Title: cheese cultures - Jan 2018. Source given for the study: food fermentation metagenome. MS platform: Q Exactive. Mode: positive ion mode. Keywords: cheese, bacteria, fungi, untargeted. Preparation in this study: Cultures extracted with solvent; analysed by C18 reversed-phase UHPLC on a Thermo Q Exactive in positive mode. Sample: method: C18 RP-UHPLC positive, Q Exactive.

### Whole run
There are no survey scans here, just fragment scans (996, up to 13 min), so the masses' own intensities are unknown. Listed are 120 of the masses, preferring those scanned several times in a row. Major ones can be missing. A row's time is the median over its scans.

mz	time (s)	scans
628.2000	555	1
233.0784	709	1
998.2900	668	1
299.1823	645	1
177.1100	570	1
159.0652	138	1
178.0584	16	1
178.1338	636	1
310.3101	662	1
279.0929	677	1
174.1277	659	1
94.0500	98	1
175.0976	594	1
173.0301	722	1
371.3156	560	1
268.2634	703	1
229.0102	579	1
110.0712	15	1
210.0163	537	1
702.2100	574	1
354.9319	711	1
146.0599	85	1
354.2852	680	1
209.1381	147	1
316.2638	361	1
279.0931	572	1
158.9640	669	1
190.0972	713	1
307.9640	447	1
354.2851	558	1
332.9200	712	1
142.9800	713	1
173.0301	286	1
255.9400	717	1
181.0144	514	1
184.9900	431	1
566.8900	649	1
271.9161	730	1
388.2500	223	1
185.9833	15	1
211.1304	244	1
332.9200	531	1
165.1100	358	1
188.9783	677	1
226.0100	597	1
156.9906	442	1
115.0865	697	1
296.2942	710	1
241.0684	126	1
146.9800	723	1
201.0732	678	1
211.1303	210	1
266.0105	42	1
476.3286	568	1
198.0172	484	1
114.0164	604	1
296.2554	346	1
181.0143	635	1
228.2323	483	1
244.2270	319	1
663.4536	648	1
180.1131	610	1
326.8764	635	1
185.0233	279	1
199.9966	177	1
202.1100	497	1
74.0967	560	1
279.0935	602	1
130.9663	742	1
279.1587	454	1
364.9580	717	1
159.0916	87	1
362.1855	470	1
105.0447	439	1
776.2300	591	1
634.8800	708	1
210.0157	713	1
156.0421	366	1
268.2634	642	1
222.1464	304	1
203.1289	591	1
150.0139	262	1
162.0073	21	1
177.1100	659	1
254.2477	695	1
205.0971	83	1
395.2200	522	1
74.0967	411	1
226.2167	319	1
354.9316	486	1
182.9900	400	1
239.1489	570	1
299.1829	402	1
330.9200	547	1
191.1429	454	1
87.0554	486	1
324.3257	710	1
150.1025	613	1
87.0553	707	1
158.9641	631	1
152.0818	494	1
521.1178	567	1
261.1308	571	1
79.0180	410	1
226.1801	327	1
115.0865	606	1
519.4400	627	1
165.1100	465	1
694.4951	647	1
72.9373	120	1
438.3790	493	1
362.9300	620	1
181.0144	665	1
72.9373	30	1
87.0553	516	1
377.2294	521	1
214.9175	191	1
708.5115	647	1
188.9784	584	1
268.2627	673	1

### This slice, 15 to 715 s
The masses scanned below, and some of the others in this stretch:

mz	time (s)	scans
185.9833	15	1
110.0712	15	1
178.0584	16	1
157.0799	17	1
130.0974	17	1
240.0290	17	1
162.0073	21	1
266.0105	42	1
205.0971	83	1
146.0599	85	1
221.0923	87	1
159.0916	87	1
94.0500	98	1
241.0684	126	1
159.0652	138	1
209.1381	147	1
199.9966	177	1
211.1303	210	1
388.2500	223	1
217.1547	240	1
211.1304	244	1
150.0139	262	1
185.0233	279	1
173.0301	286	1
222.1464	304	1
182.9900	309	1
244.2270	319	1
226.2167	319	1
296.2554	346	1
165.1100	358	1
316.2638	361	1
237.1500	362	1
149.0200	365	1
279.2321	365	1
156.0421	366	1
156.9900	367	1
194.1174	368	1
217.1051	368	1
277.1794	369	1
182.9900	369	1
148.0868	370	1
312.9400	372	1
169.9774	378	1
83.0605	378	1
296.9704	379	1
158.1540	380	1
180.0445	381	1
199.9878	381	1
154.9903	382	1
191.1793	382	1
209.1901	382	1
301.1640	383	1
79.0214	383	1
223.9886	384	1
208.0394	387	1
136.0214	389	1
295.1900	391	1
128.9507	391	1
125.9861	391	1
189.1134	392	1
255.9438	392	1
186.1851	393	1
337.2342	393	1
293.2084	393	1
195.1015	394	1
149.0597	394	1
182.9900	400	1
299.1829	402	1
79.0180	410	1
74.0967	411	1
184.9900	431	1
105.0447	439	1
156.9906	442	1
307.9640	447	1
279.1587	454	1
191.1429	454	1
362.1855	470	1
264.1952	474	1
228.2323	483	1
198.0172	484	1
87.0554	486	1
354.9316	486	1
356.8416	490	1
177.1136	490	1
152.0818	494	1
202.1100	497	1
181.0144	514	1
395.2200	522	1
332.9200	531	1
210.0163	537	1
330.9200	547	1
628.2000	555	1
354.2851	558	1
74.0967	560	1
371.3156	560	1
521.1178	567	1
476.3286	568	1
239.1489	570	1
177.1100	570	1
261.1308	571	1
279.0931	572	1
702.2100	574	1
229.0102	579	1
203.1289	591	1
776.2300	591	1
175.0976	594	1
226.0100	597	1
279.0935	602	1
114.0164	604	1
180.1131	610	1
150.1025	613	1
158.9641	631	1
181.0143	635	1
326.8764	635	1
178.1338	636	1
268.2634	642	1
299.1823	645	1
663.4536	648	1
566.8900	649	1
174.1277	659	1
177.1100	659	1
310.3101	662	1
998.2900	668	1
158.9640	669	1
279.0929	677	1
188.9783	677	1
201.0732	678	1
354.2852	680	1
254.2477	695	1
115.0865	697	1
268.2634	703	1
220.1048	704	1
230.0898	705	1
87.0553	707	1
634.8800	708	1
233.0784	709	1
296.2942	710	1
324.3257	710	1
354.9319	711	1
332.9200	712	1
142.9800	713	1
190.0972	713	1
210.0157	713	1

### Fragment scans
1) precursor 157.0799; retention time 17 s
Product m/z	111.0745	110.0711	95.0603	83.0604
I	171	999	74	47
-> Likely histidine, NC(Cc1c[nH]cn1)C(=O)O (C6H9N3O2, [M+H]+). The selected precursor is its M+1 isotope peak.

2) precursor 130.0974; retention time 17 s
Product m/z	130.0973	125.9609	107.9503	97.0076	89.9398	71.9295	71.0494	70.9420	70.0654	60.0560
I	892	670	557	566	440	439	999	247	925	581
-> Composition C5H12N3O+; not identified further. May be an in-source fragment. Some main peaks are unassigned, so the spectrum may be mixed.

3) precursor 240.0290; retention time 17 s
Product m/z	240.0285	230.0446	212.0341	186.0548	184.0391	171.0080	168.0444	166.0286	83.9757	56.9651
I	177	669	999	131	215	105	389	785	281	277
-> Mass differences fit CO to 212.0341, C2H2O3 to 166.0286. No confident formula. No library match.

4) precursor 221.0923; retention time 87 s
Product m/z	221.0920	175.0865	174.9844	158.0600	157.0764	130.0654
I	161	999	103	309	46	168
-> Tentatively Oxindolylalanine, NC(CC1C(=O)Nc2ccccc21)C(=O)O (C11H12N2O3, [M+H]+).
Structure candidates for C11H12N2O3 [M+H]+, most likely first: Oxindolylalanine, NC(CC1C(=O)Nc2ccccc21)C(=O)O (0.63) | O=C(O)C1CC2c3ccccc3NOC2N1 (0.04) | 2-(3-amino-2-oxo-3,4-dihydro-1H-quinolin-4-yl)acetic acid, NC1C(=O)Nc2ccccc2C1CC(=O)O (0.04) | O=C(O)C1CC2(O)c3ccccc3NC2N1 (0.03) | other (0.26)
Peaks: 130.0654: C9H8N+ (C2H5NO3 lost) | 157.0764: C10H9N2+ (CH2O2 + H2O lost) | 158.0600: C10H8NO+ (CH5NO2 lost) | 175.0865: C10H11N2O+ (CH2O2 lost) | 221.0920: C11H13N2O3+ precursor

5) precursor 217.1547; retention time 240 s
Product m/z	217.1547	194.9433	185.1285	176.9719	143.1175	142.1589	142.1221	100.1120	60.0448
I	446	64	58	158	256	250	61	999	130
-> Likely formula C10H20N2O3 ([M+H]+, ion C10H21N2O3+).
Peaks: 60.0448: C2H6NO+ (C8H15NO2 lost) | 100.1120: C6H14N+ (C4H7NO3 lost) | 142.1221: C8H16NO+ (C2H5NO2 lost) | 142.1589: C9H20N+ (CHNO3 lost) | 143.1175: C7H15N2O+ (C3H6O2 lost) | 185.1285: C9H17N2O2+ (CH4O lost) | 217.1547: C10H21N2O3+ precursor

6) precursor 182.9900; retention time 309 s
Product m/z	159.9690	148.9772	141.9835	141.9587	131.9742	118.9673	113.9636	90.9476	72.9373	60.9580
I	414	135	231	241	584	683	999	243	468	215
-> Likely inorganic or metal-containing ion.

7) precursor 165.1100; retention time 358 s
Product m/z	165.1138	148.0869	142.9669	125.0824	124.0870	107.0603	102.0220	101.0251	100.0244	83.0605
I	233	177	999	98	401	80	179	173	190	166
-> No confident formula. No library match.

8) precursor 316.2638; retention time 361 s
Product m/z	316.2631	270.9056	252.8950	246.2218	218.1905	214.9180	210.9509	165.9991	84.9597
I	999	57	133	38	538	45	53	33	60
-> Formula candidates: C21H34NO+ 0.67. If C21H34NO+: fragment formulas: 246.2218 C17H28N+, 218.1905 C15H24N+. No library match.

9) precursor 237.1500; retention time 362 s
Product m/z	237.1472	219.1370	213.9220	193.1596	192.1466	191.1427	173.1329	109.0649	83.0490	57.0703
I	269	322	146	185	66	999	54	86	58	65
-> Mass differences fit CO2 to 193.1596. No confident formula. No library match.

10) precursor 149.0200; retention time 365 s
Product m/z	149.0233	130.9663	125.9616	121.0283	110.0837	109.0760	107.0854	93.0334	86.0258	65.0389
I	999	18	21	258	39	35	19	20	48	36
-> No confident formula. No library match.

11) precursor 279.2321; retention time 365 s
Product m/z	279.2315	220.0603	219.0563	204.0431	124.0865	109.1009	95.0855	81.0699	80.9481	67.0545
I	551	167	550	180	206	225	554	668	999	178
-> Composition C18H31O2+; not identified further. This scan alone may not settle the call.

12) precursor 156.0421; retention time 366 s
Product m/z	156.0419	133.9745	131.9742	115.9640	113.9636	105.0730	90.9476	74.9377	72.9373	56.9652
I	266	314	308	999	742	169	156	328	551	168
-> Likely inorganic or metal-containing ion. This scan alone may not settle the call.

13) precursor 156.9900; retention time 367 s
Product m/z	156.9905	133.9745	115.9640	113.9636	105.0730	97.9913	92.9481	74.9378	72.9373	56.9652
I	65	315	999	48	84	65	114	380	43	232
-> Likely inorganic or metal-containing ion.

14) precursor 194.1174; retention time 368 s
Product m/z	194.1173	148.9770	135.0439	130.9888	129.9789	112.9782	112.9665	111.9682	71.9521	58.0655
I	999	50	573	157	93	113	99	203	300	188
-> Likely formula C11H16NO2 ([M]+, ion C11H16NO2+).

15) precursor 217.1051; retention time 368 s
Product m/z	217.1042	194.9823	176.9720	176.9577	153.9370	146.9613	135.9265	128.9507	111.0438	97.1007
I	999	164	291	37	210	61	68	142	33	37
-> Likely inorganic or metal-containing ion.

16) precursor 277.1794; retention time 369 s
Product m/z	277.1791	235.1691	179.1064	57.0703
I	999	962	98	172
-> Tentatively (2,6-ditert-butyl-4-formylphenyl) acetate, CC(=O)Oc1c(C(C)(C)C)cc(C=O)cc1C(C)(C)C or a related isomer (C17H24O3, [M+H]+).
Structure candidates for C17H24O3 [M+H]+, most likely first: (2,6-ditert-butyl-4-formylphenyl) acetate, CC(=O)Oc1c(C(C)(C)C)cc(C=O)cc1C(C)(C)C (0.21) | (2,4-ditert-butyl-6-formylphenyl) acetate, CC(=O)Oc1c(C=O)cc(C(C)(C)C)cc1C(C)(C)C (0.05) | (3,6-ditert-butyl-2-formylphenyl) acetate, CC(=O)Oc1c(C(C)(C)C)ccc(C(C)(C)C)c1C=O (0.03) | CC(=O)OC=C1C=C(C(C)(C)C)C(=O)C(C(C)(C)C)=C1 (0.03) | other (0.68)
Peaks: 57.0703: C4H9+ | 179.1064: C11H15O2+ (C6H10O lost) | 235.1691: C15H23O2+ (C2H2O lost) | 277.1791: C17H25O3+ precursor

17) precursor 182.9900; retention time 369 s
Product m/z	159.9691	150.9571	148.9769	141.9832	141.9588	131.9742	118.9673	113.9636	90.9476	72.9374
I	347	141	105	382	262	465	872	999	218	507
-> Likely inorganic or metal-containing ion.

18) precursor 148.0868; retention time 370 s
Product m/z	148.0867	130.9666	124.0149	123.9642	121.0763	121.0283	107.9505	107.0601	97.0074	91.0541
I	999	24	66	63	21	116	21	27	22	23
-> Composition C8H10N3+; not identified further. This scan alone may not settle the call.

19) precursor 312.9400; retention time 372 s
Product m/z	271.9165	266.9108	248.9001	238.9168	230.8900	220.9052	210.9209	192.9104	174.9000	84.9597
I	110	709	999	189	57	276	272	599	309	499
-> Likely inorganic or metal-containing ion.

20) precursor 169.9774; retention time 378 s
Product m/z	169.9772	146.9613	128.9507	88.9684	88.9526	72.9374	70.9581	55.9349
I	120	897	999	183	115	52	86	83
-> Likely inorganic or metal-containing ion.

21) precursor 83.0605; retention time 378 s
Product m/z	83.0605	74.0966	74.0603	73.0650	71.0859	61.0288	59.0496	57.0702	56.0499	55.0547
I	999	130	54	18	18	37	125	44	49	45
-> Best ion formula, uncertain: C4H7N2+.

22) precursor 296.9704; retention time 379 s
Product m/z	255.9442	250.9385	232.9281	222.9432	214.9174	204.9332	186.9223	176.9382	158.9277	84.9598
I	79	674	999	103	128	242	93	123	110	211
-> Likely inorganic or metal-containing ion.

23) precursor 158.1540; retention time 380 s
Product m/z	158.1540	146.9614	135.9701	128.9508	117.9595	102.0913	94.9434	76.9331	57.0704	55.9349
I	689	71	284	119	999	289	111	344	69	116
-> Likely formula C9H19NO ([M+H]+, ion C9H20NO+). Some main peaks are unassigned, so the spectrum may be mixed.

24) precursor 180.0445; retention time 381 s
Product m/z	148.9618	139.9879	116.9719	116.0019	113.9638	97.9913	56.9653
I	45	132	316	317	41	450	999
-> Reads as calcium adduct ion (CaC6H10N3O+).

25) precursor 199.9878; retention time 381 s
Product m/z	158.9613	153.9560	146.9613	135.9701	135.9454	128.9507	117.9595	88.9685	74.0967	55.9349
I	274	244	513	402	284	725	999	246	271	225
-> Likely inorganic or metal-containing ion.

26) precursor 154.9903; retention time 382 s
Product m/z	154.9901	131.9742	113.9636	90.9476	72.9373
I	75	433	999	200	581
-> Likely inorganic or metal-containing ion.

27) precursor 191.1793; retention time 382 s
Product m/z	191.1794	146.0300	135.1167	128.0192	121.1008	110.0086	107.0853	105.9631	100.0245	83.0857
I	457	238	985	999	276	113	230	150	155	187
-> Best ion formula, uncertain: C14H23+.
Peaks: 83.0857: C6H11+ (C8H12 lost) | 107.0853: C8H11+ (C6H12 lost) | 121.1008: C9H13+ (C5H10 lost) | 135.1167: C10H15+ (C4H8 lost) | 191.1794: C14H23+ precursor

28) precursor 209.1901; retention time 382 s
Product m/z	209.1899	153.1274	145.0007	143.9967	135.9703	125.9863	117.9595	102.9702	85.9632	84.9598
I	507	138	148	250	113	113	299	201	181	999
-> Best ion formula, uncertain: C14H25O+. Some main peaks are unassigned, so the spectrum may be mixed.

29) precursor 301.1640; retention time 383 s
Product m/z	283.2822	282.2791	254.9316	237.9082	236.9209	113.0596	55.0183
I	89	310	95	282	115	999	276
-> Best ion formula, uncertain: C15H25O6+. Another ion of the same compound would help confirm this.
Peaks: 55.0183: C3H3O+ | 113.0596: C6H9O2+ (C9H16O4 lost)

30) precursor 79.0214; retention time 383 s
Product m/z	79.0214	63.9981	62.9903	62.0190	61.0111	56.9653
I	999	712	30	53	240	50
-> Likely Dimethyl sulfoxide, C[S+](C)[O-] (C2H6OS, [M+H]+). This scan alone may not settle the call.
Structure candidates for C2H6OS [M+H]+, most likely first: Dimethyl sulfoxide, C[S+](C)[O-] (0.83) | other (0.17)
Peaks: 61.0111: C2H5S+ (H2O lost) | 62.9903: CH3OS+ (CH4 lost) | 79.0214: C2H7OS+ precursor

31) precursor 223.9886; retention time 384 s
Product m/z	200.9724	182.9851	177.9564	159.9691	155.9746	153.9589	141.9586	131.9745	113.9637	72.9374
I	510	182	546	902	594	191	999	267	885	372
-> Likely inorganic or metal-containing ion.

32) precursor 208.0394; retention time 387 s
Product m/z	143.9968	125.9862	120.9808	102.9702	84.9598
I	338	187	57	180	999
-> Reads as calcium adduct ion (CaC7H10N3O2+).

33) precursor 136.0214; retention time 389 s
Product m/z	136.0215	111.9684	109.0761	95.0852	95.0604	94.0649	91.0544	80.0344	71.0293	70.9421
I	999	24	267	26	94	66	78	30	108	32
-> No confident formula. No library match.

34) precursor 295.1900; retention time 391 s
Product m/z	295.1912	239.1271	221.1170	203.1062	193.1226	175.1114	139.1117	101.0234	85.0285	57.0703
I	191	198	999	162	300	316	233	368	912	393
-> Likely formula C17H26O4 ([M+H]+, ion C17H27O4+).
Peaks: 57.0703: C4H9+ | 85.0285: C4H5O2+ | 101.0234: C4H5O3+ (C13H22O lost) | 139.1117: C9H15O+ (C8H12O3 lost) | 175.1114: C12H15O+ (C5H12O3 lost) | 193.1226: C12H17O2+ (C5H10O2 lost) | 221.1170: C13H17O3+ (C4H10O lost) | 239.1271: C13H19O4+ (C4H8 lost) | 295.1912: C17H27O4+ precursor

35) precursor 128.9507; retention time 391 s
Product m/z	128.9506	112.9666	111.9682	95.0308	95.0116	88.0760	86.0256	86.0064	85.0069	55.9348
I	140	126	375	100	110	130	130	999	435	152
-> Best ion formula, uncertain: C2H3Cl2O2+. The call may need more than this one scan. Some main peaks are unassigned, so the spectrum may be mixed.

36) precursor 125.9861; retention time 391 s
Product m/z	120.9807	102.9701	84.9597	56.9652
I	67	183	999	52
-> Reads as calcium adduct ion (CaC3H4NO2+).

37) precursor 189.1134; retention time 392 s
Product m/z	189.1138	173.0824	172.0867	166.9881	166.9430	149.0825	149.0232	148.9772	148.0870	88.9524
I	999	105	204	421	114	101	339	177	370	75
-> Composition C10H13N4+; not identified further. This scan alone may not settle the call.

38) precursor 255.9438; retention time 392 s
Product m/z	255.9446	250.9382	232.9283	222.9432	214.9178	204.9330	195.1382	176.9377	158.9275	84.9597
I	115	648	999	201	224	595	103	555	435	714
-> Likely inorganic or metal-containing ion.

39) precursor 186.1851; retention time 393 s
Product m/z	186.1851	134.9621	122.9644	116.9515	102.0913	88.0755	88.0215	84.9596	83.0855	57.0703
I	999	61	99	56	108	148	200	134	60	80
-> Likely formula C11H23NO ([M+H]+, ion C11H24NO+).

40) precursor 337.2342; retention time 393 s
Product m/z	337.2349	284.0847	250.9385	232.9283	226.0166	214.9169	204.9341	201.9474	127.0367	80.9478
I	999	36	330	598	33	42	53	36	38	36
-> Best ion formula, uncertain: C18H34NaO4+. Another ion of the same compound would help confirm this.

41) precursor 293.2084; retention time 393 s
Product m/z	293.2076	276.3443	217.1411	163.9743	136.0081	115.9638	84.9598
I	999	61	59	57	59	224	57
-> Best ion formula, uncertain: C16H30NaO3+. Another ion of the same compound would help confirm this.

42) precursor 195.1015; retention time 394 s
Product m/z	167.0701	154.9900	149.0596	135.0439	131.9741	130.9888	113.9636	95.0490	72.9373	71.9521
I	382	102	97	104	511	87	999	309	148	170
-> Likely formula C11H14O3 ([M+H]+, ion C11H15O3+). Some main peaks are unassigned, so the spectrum may be mixed.

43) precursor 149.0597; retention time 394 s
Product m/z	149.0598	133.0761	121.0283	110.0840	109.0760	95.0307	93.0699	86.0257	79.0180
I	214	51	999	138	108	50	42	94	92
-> Likely formula C9H8O2 ([M+H]+, ion C9H9O2+).
Structure candidates for C9H8O2 [M+H]+, most likely first: 3-ethenyl-3H-1,2-benzodioxole, C=CC1OOc2ccccc21 (0.05) | 4-Chromanone, O=C1CCOc2ccccc21 (0.03) | 2-(4-hydroxyphenyl)prop-2-enal, C=C(C=O)c1ccc(O)cc1 (0.03) | other (0.89)
Peaks: 79.0180: C5H3O+ (C4H6O lost) | 93.0699: C7H9+ (C2O2 lost) | 121.0283: C7H5O2+ (C2H4 lost) | 149.0598: C9H9O2+ precursor

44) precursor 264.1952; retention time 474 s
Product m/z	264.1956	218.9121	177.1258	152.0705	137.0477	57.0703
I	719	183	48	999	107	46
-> Best ion formula, uncertain: C16H26NO2+.
Peaks: 57.0703: C4H9+ | 137.0477: C7H7NO2+• | 152.0705: C8H10NO2+ (C8H16 lost) | 264.1956: C16H26NO2+ precursor

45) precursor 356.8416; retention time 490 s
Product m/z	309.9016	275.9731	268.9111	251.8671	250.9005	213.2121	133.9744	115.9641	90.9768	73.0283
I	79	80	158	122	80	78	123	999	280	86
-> Likely inorganic or metal-containing ion. This scan alone may not settle the call.

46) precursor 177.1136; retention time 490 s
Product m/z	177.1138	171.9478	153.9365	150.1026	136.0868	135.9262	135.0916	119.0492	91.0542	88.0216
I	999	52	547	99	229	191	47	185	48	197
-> Best ion formula, uncertain: C9H13N4+. Another ion of the same compound would help confirm this.

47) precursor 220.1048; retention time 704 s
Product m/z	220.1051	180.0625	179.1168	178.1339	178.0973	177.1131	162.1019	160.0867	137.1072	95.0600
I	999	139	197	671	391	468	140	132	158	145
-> No confident formula. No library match.

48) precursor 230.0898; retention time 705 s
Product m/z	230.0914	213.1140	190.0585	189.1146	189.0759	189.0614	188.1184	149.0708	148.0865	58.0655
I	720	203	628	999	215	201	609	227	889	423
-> Best ion formula, uncertain: C10H13N3NaO2+. Another ion of the same compound would help confirm this.

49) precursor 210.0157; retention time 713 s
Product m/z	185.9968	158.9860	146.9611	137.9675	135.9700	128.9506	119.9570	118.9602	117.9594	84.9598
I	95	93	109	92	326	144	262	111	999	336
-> Likely inorganic or metal-containing ion.

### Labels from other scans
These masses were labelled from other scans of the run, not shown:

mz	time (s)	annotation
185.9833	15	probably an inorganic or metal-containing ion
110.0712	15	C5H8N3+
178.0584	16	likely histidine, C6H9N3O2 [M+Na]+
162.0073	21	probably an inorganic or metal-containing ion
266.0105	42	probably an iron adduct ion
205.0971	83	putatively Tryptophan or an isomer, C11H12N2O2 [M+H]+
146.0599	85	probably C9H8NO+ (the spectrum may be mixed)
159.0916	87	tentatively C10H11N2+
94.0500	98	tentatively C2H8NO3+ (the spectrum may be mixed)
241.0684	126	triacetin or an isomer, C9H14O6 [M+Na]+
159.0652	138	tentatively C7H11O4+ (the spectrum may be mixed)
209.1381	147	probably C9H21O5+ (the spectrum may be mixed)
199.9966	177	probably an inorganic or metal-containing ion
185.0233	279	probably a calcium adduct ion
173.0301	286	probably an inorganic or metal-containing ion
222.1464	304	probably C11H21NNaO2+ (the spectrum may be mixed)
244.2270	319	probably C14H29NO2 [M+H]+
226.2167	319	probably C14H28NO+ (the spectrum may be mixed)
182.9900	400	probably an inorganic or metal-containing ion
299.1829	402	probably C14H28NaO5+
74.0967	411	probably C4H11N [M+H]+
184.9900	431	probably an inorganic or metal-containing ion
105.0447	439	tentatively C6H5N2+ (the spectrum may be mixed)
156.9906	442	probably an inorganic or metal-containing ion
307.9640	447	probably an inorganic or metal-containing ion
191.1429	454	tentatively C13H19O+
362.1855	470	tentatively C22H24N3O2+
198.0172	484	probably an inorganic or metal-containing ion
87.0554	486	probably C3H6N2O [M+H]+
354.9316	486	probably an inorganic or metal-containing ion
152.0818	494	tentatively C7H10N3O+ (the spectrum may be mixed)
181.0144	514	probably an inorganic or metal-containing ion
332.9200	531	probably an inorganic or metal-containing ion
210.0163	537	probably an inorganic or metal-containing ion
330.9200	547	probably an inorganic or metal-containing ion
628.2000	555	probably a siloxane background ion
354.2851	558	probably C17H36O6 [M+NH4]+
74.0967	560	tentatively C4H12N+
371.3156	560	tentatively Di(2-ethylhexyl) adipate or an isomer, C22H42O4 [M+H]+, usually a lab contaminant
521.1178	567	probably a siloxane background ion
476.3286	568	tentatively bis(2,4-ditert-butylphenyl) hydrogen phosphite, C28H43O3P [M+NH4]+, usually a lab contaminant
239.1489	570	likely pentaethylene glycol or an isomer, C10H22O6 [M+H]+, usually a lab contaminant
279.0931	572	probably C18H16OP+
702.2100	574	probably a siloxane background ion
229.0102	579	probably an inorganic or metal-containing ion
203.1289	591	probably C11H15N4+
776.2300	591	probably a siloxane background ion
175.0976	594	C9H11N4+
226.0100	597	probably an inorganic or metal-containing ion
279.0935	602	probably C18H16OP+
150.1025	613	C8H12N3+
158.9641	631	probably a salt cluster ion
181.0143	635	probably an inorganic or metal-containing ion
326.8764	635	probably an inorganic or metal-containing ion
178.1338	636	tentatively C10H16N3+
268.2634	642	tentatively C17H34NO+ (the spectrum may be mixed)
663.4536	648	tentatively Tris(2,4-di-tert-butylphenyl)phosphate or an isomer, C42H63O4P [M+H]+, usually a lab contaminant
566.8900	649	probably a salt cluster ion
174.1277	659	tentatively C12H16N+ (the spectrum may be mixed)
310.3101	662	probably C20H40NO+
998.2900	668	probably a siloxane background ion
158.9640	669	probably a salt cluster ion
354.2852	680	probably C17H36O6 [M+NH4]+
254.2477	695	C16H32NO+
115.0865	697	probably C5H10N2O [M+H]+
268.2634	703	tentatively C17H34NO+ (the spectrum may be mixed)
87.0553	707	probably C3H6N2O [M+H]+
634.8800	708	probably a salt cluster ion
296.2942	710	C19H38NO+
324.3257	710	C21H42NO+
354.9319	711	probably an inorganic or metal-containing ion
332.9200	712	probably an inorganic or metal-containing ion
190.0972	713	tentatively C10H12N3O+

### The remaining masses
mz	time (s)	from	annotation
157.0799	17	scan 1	perhaps an isotope peak of C6H10N3O2+
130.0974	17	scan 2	probably C5H12N3O+ (the spectrum may be mixed)
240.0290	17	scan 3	unassigned
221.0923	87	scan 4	tentatively Oxindolylalanine, C11H12N2O3 [M+H]+
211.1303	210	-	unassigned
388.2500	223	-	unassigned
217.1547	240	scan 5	probably C10H20N2O3 [M+H]+
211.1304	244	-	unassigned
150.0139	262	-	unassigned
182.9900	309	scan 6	probably an inorganic or metal-containing ion
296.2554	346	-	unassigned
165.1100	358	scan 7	unassigned
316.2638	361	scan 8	unassigned
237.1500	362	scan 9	unassigned
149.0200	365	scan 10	unassigned
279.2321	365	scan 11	probably C18H31O2+
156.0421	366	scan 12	probably an inorganic or metal-containing ion
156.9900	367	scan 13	probably an inorganic or metal-containing ion
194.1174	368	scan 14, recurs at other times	probably C11H16NO2 [M]+ (perhaps background, or a peak's tail)
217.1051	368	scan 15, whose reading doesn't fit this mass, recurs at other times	unassigned (perhaps background, or a peak's tail)
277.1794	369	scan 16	tentatively (2,6-ditert-butyl-4-formylphenyl) acetate or an isomer, C17H24O3 [M+H]+, usually a lab contaminant
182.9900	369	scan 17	probably an inorganic or metal-containing ion
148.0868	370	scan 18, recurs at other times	probably C8H10N3+ (perhaps background, or a peak's tail)
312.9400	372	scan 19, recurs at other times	probably an inorganic or metal-containing ion (perhaps background, or a peak's tail)
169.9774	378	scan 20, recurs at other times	probably an inorganic or metal-containing ion (perhaps background, or a peak's tail)
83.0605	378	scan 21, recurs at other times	tentatively C4H7N2+ (perhaps background, or a peak's tail)
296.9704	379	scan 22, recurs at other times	probably an inorganic or metal-containing ion (perhaps background, or a peak's tail)
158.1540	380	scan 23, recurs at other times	probably C9H19NO [M+H]+ (the spectrum may be mixed) (perhaps background, or a peak's tail)
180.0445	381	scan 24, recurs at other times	probably a calcium adduct ion (perhaps background, or a peak's tail)
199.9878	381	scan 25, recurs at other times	probably an inorganic or metal-containing ion (perhaps background, or a peak's tail)
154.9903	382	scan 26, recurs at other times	probably an inorganic or metal-containing ion (perhaps background, or a peak's tail)
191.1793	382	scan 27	tentatively C14H23+
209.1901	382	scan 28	tentatively C14H25O+ (the spectrum may be mixed)
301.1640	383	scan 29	tentatively C15H25O6+
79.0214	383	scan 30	likely Dimethyl sulfoxide, C2H6OS [M+H]+, usually a lab contaminant
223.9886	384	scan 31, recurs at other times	probably an inorganic or metal-containing ion (perhaps background, or a peak's tail)
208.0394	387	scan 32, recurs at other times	probably a calcium adduct ion (perhaps background, or a peak's tail)
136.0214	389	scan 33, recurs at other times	unassigned (perhaps background, or a peak's tail)
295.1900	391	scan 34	probably C17H26O4 [M+H]+
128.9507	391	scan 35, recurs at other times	tentatively C2H3Cl2O2+ (the spectrum may be mixed) (perhaps background, or a peak's tail)
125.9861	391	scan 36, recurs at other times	probably a calcium adduct ion (perhaps background, or a peak's tail)
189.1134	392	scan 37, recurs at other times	probably C10H13N4+ (perhaps background, or a peak's tail)
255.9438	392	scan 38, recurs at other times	probably an inorganic or metal-containing ion (perhaps background, or a peak's tail)
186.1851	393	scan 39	probably C11H23NO [M+H]+
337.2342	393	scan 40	tentatively C18H34NaO4+
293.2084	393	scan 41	tentatively C16H30NaO3+
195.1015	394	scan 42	probably C11H14O3 [M+H]+ (the spectrum may be mixed)
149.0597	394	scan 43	probably C9H8O2 [M+H]+
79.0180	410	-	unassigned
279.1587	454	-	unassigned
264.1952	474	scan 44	tentatively C16H26NO2+
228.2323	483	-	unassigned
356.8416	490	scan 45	probably an inorganic or metal-containing ion
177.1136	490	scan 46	tentatively C9H13N4+
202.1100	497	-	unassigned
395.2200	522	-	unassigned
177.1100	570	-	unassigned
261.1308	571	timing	probably [M+Na]+ of the molecule that gives 239.1489 (likely pentaethylene glycol or an isomer), usually a lab contaminant
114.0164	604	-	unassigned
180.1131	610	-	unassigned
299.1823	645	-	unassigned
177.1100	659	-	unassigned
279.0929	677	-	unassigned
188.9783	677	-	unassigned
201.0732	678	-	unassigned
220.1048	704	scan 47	unassigned
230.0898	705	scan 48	tentatively C10H13N3NaO2+
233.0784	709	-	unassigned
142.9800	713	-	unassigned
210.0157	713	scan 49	probably an inorganic or metal-containing ion

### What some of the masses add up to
- At 570 s, 2 masses probably come from one molecule, likely pentaethylene glycol or an isomer (C10H22O6), usually a lab contaminant: 239.1489 [M+H]+ and 261.1308 [M+Na]+.